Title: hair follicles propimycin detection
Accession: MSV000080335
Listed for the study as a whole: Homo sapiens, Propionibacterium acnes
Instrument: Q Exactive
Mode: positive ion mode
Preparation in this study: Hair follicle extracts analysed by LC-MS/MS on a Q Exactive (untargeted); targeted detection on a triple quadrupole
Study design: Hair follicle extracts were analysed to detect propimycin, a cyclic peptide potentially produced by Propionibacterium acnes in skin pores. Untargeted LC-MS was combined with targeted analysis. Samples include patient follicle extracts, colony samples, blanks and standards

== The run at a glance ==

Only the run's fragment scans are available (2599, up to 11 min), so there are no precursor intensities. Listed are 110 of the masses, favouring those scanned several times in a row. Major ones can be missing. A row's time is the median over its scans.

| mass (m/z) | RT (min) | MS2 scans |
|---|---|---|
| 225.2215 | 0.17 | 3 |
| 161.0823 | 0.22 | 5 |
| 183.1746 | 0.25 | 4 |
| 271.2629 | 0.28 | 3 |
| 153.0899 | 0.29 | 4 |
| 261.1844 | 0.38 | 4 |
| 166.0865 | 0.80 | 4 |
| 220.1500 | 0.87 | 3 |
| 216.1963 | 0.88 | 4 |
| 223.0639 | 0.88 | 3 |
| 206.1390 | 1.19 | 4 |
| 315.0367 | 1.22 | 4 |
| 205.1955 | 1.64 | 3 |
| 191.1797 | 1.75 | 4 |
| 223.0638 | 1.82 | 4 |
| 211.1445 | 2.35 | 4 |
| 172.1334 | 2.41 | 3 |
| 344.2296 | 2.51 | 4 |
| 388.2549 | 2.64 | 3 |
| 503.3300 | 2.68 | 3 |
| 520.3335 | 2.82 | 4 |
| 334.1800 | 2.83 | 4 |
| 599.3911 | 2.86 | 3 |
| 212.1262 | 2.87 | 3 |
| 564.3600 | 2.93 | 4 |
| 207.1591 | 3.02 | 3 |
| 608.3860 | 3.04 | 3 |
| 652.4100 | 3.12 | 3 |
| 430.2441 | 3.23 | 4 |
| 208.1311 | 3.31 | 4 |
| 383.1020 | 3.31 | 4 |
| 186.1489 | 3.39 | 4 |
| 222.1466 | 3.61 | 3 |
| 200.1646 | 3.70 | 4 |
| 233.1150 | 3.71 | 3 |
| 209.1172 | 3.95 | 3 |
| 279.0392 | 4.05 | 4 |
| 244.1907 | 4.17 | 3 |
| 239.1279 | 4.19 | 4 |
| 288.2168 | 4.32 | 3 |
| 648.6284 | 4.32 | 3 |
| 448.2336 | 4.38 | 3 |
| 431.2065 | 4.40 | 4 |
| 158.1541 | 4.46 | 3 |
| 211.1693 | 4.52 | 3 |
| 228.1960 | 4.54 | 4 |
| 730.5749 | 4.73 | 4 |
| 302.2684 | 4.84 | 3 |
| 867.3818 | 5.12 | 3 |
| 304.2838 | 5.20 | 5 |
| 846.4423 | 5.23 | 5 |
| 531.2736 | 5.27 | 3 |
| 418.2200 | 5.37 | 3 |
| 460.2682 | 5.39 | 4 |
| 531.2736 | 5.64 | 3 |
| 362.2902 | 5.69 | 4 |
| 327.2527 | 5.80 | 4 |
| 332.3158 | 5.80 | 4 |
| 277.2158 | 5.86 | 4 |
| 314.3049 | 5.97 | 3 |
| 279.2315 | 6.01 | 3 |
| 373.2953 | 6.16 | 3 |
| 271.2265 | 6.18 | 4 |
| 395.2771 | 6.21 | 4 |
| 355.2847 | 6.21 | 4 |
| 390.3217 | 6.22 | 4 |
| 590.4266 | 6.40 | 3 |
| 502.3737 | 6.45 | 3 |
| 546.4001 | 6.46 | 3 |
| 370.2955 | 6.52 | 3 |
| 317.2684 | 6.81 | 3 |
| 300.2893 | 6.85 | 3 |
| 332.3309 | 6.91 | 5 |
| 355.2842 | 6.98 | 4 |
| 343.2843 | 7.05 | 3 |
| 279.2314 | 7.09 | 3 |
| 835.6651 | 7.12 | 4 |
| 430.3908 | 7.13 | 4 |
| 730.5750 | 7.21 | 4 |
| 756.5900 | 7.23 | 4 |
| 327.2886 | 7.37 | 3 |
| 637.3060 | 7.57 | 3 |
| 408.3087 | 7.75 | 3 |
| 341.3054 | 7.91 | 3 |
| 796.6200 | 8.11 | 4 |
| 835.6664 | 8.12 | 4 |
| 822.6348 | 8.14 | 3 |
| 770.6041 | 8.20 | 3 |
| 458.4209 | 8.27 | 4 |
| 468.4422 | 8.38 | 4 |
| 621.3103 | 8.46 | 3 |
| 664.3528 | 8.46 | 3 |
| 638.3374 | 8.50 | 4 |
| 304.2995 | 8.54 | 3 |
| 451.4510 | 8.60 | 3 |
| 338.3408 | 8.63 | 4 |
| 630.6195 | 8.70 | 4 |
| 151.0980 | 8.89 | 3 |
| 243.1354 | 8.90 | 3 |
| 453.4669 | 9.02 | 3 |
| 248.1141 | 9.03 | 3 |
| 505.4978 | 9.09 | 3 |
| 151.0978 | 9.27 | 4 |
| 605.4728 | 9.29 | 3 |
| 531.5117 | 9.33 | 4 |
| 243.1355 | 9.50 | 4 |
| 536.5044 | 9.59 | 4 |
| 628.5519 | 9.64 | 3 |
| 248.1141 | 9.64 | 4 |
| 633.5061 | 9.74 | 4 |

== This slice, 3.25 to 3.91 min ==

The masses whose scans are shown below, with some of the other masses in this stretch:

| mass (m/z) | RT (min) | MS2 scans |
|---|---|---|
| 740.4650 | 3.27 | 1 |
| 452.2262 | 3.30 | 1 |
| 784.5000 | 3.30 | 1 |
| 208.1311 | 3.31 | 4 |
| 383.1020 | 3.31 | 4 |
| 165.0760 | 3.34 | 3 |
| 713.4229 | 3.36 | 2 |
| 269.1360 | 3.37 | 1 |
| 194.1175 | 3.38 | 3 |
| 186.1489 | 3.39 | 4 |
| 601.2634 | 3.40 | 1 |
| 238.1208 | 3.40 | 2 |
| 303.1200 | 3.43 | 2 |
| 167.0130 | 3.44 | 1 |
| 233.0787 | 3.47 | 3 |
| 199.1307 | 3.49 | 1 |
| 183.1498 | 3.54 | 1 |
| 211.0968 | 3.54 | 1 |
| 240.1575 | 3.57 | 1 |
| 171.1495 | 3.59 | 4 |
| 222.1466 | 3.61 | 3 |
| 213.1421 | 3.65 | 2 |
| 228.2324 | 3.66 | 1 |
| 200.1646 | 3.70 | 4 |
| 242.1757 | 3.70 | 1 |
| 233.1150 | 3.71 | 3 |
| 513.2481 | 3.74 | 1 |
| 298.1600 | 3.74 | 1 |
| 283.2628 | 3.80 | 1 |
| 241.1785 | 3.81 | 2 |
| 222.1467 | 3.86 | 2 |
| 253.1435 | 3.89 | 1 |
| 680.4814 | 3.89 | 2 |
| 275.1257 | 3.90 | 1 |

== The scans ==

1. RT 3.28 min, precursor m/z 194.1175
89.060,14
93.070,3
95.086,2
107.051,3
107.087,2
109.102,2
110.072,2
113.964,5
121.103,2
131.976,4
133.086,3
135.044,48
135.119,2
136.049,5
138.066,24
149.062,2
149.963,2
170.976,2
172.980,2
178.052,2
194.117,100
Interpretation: Composition C11H16NO2+; not identified further. This scan alone may not settle the call.
Peaks:
93.070 = C7H9+ (C4H7NO2 lost)
135.044 = C8H7O2+ (C3H9N lost)
194.117 = precursor

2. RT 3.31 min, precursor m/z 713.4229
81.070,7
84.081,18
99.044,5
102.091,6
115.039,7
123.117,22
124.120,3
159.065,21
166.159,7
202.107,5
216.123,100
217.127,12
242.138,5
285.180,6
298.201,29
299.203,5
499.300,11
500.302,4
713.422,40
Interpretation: Ion formula probably C36H61N2O12+.
Peaks:
81.070 = C6H9+
84.081 = C5H10N+
99.044 = C5H7O2+
102.091 = C5H12NO+
115.039 = C5H7O3+
159.065 = C7H11O4+
166.159 = C11H20N+
202.107 = C9H16NO4+
216.123 = C10H18NO4+
242.138 = C12H20NO4+
285.180 = C14H25N2O4+
298.201 = C16H28NO4+
499.300 = C25H43N2O8+
713.422 = precursor

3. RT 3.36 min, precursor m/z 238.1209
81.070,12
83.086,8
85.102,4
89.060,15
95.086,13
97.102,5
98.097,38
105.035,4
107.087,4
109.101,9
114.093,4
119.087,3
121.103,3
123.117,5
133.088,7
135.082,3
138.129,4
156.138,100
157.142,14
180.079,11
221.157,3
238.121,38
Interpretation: Fragments with one fitting formula: 109.101 C8H13+, 98.097 C6H12N+, 95.086 C7H11+, 89.060 C4H9O2+, 83.086 C6H11+, 81.070 C6H9+. Formula candidates: C9H21NO4P+ 0.09.

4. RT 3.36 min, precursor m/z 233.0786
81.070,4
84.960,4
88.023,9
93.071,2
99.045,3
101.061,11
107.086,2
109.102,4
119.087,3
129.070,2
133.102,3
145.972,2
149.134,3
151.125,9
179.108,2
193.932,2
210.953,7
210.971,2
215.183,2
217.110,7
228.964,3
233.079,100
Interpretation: Ion formula probably C11H14NaO4+. Another ion of the same compound would help confirm this.

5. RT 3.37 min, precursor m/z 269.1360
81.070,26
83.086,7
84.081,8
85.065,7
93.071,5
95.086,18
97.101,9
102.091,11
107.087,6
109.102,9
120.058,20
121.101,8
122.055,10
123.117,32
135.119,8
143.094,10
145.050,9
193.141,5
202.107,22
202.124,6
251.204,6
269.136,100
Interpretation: Fragments with one fitting formula: 97.101 C7H13+, 95.086 C7H11+, 93.071 C7H9+, 85.065 C5H9O+, 84.081 C5H10N+, 83.086 C6H11+, 81.070 C6H9+.

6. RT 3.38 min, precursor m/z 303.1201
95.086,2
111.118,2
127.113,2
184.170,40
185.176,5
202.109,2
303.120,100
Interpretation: Composition C15H20NaO5+; not identified further. Another ion of the same compound would help confirm this.

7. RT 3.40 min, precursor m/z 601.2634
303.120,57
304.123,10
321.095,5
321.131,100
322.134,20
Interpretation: C30H42NaO11+; most likely C30H42O11 as [M+Na]+. No structure assigned. Likely class: Prenol lipids.
Peaks:
303.120 = C15H20NaO5+
321.131 = C15H22NaO6+
Ranked candidates for C30H42O11 [M+Na]+:
Divirensol C, CC(C)C1CCC(O)(COC(=O)C(=CC2C(C(C)C)CCC3(O)COC(=O)C23)CO)C2C(=O)OCC(C(=O)O)=CC12 (0.08)
Divirensol A, CC(C)C1CCC2=C(C(=O)OC2)C1C=C(CO)C(=O)OCC1(O)CCC(C(C)C)C(C=C(CO)C(=O)O)C1C(=O)O (0.03)
other (0.89)

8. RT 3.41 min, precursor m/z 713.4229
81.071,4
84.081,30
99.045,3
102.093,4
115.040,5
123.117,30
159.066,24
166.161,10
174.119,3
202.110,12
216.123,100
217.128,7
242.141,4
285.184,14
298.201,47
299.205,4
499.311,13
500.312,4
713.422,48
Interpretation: Ion formula probably C36H61N2O12+.
Peaks:
81.071 = C6H9+
84.081 = C5H10N+
159.066 = C7H11O4+
202.110 = C12H14N2O+•
216.123 = C10H18NO4+
285.184 = C19H25O2+
298.201 = C16H28NO4+
499.311 = C23H47O11+
713.422 = precursor

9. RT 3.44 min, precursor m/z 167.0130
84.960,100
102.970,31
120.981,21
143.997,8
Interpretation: Reads as inorganic or metal-containing ion.

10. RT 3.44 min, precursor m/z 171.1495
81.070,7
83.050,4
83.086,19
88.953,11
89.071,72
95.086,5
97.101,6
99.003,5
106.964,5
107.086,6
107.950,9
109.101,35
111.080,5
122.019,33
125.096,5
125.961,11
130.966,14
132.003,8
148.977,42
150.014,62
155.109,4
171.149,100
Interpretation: Ion formula probably C9H19N2O+.

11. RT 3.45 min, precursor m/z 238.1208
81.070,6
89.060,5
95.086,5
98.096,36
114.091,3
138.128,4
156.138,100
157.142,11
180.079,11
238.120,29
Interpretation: Fragments with one fitting formula: 98.096 C6H12N+, 89.060 C4H9O2+, 81.070 C6H9+. Formula candidates: C9H21NO4P+ 0.09.

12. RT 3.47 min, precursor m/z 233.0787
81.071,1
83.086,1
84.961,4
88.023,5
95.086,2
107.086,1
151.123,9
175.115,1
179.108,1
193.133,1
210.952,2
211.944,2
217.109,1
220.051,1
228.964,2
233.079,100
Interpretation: Ion formula probably C11H14NaO4+. This scan alone may not settle the call.

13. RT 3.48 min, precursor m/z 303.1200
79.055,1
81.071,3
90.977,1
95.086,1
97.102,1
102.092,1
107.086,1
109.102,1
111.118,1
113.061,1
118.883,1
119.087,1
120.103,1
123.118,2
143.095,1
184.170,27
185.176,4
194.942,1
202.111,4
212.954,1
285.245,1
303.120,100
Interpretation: Composition C15H20NaO5+; not identified further. Another ion of the same compound would help confirm this.

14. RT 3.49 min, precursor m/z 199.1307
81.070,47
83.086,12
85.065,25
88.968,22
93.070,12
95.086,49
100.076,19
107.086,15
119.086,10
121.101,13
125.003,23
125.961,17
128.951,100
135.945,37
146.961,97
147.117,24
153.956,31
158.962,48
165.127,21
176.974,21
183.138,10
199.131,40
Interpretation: Unassigned.

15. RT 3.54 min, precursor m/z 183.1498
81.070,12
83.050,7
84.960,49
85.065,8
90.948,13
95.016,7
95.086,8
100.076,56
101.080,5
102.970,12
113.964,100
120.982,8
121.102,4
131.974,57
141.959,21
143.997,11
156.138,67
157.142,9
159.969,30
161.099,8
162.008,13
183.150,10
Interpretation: Ion formula probably C10H19N2O+. The call may need more than this one scan. Some main peaks are unassigned, so the spectrum may be mixed.

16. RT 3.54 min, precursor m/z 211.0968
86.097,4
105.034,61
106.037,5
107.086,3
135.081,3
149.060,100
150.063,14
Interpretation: [M+H]+ of C11H14O4, probably 2-(2-Hydroxyethoxy)ethyl benzoate, O=C(OCCOCCO)c1ccccc1. Likely class: Benzene and substituted derivatives.
Peaks:
105.034 = C7H5O+ benzoyl
149.060 = C9H9O2+ (C2H6O2 lost)
Ranked candidates for C11H14O4 [M+H]+:
2-(2-Hydroxyethoxy)ethyl benzoate, O=C(OCCOCCO)c1ccccc1 (0.75)
other (0.25)

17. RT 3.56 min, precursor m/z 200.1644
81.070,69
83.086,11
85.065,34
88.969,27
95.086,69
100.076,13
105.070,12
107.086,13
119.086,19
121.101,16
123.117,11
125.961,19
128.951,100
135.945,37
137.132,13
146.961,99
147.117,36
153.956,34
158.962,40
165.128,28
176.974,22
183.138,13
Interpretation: Composition C11H22NO2+; not identified further.

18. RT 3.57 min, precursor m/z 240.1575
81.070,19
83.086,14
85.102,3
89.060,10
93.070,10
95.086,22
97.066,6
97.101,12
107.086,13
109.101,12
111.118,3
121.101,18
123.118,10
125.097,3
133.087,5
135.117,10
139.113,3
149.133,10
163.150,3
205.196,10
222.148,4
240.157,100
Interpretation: Fragments with one fitting formula: 97.101 C7H13+, 95.086 C7H11+, 93.070 C7H9+, 89.060 C4H9O2+, 85.102 C6H13+, 83.086 C6H11+.

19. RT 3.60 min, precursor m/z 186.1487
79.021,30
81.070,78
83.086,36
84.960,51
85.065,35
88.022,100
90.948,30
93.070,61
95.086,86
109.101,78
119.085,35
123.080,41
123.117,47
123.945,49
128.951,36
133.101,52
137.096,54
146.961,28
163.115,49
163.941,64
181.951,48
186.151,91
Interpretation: Neutral losses: C3H9NO2 to 95.086. Fragments with one fitting formula: 109.101 C8H13+, 95.086 C7H11+, 83.086 C6H11+, 81.070 C6H9+.

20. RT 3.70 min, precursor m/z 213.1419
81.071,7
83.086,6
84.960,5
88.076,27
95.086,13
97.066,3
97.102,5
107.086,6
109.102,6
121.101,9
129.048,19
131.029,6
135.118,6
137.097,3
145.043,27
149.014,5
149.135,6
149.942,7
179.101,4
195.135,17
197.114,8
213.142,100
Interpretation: Fragments with one fitting formula: 107.086 C8H11+, 97.102 C7H13+, 95.086 C7H11+, 83.086 C6H11+, 81.071 C6H9+.

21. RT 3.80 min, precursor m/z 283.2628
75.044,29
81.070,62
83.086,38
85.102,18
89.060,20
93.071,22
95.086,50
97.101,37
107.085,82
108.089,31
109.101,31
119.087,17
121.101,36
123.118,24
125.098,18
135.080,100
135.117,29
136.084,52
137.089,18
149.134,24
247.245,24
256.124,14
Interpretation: Composition C18H35O2+; not identified further.
Peaks:
75.044 = C3H7O2+
81.070 = C6H9+
83.086 = C6H11+
85.102 = C6H13+ (C12H22O2 lost)
93.071 = C7H9+
95.086 = C7H11+ (C11H24O2 lost)
97.101 = C7H13+ (C11H22O2 lost)
107.085 = C8H11+
109.101 = C8H13+ (C10H22O2 lost)

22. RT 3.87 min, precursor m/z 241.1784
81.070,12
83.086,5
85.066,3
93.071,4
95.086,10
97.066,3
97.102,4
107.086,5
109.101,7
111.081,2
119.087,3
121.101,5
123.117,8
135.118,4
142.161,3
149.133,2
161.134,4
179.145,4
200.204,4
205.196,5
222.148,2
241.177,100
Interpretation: Fragments with one fitting formula: 149.133 C11H17+, 111.081 C7H11O+, 109.101 C8H13+, 107.086 C8H11+, 95.086 C7H11+, 83.086 C6H11+, 81.070 C6H9+.

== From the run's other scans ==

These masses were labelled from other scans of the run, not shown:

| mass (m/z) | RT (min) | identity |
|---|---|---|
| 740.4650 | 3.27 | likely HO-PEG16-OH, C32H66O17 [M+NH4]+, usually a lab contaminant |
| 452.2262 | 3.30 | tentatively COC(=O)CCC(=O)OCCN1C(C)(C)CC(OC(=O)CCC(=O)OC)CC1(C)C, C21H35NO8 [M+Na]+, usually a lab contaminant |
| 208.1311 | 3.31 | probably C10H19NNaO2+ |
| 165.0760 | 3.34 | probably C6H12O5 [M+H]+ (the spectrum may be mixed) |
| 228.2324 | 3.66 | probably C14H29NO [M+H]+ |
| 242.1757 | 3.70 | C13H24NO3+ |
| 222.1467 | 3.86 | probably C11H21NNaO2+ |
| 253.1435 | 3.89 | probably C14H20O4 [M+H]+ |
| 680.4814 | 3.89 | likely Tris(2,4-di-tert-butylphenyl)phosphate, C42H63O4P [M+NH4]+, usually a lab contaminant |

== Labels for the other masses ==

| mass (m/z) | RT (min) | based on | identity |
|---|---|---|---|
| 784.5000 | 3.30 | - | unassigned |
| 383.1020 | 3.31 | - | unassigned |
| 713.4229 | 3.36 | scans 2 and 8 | tentatively C36H61N2O12+ |
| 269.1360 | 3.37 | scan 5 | unassigned |
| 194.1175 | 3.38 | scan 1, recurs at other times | probably C11H16NO2+ (perhaps background, or a peak's tail) |
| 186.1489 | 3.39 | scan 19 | unassigned |
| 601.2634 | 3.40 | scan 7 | probably C30H42O11 [M+Na]+ |
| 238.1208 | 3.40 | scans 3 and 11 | unassigned |
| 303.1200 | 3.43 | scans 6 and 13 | probably C15H20NaO5+ |
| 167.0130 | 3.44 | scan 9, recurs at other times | probably an inorganic or metal-containing ion (perhaps background, or a peak's tail) |
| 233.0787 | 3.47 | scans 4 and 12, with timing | probably [M+Na]+ of the molecule that gives 211.0968 (likely 2-(2-Hydroxyethoxy)ethyl benzoate), usually a lab contaminant |
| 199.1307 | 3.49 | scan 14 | unassigned |
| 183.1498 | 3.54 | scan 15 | tentatively C10H19N2O+ (the spectrum may be mixed) |
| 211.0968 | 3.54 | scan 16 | likely 2-(2-Hydroxyethoxy)ethyl benzoate, C11H14O4 [M+H]+, usually a lab contaminant |
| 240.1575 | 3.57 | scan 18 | unassigned |
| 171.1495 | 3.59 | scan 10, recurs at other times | tentatively C9H19N2O+ (perhaps background, or a peak's tail) |
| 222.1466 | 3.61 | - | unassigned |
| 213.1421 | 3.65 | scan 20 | unassigned |
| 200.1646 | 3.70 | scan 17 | probably C11H22NO2+ |
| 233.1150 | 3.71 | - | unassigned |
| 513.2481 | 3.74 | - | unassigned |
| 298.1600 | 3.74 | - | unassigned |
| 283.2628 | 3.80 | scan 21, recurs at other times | C18H35O2+ (perhaps background, or a peak's tail) |
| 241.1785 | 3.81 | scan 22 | unassigned |
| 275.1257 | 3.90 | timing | probably [M+Na]+ of the molecule that gives 253.1435 (C14H20O4) |

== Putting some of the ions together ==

- At 3.54 min, 2 masses probably come from one molecule, likely 2-(2-Hydroxyethoxy)ethyl benzoate (C11H14O4), usually a lab contaminant: 211.0968 [M+H]+ and 233.0787 [M+Na]+.
- At 3.89 min, 2 masses probably come from one molecule, C14H20O4: 253.1435 [M+H]+ and 275.1257 [M+Na]+.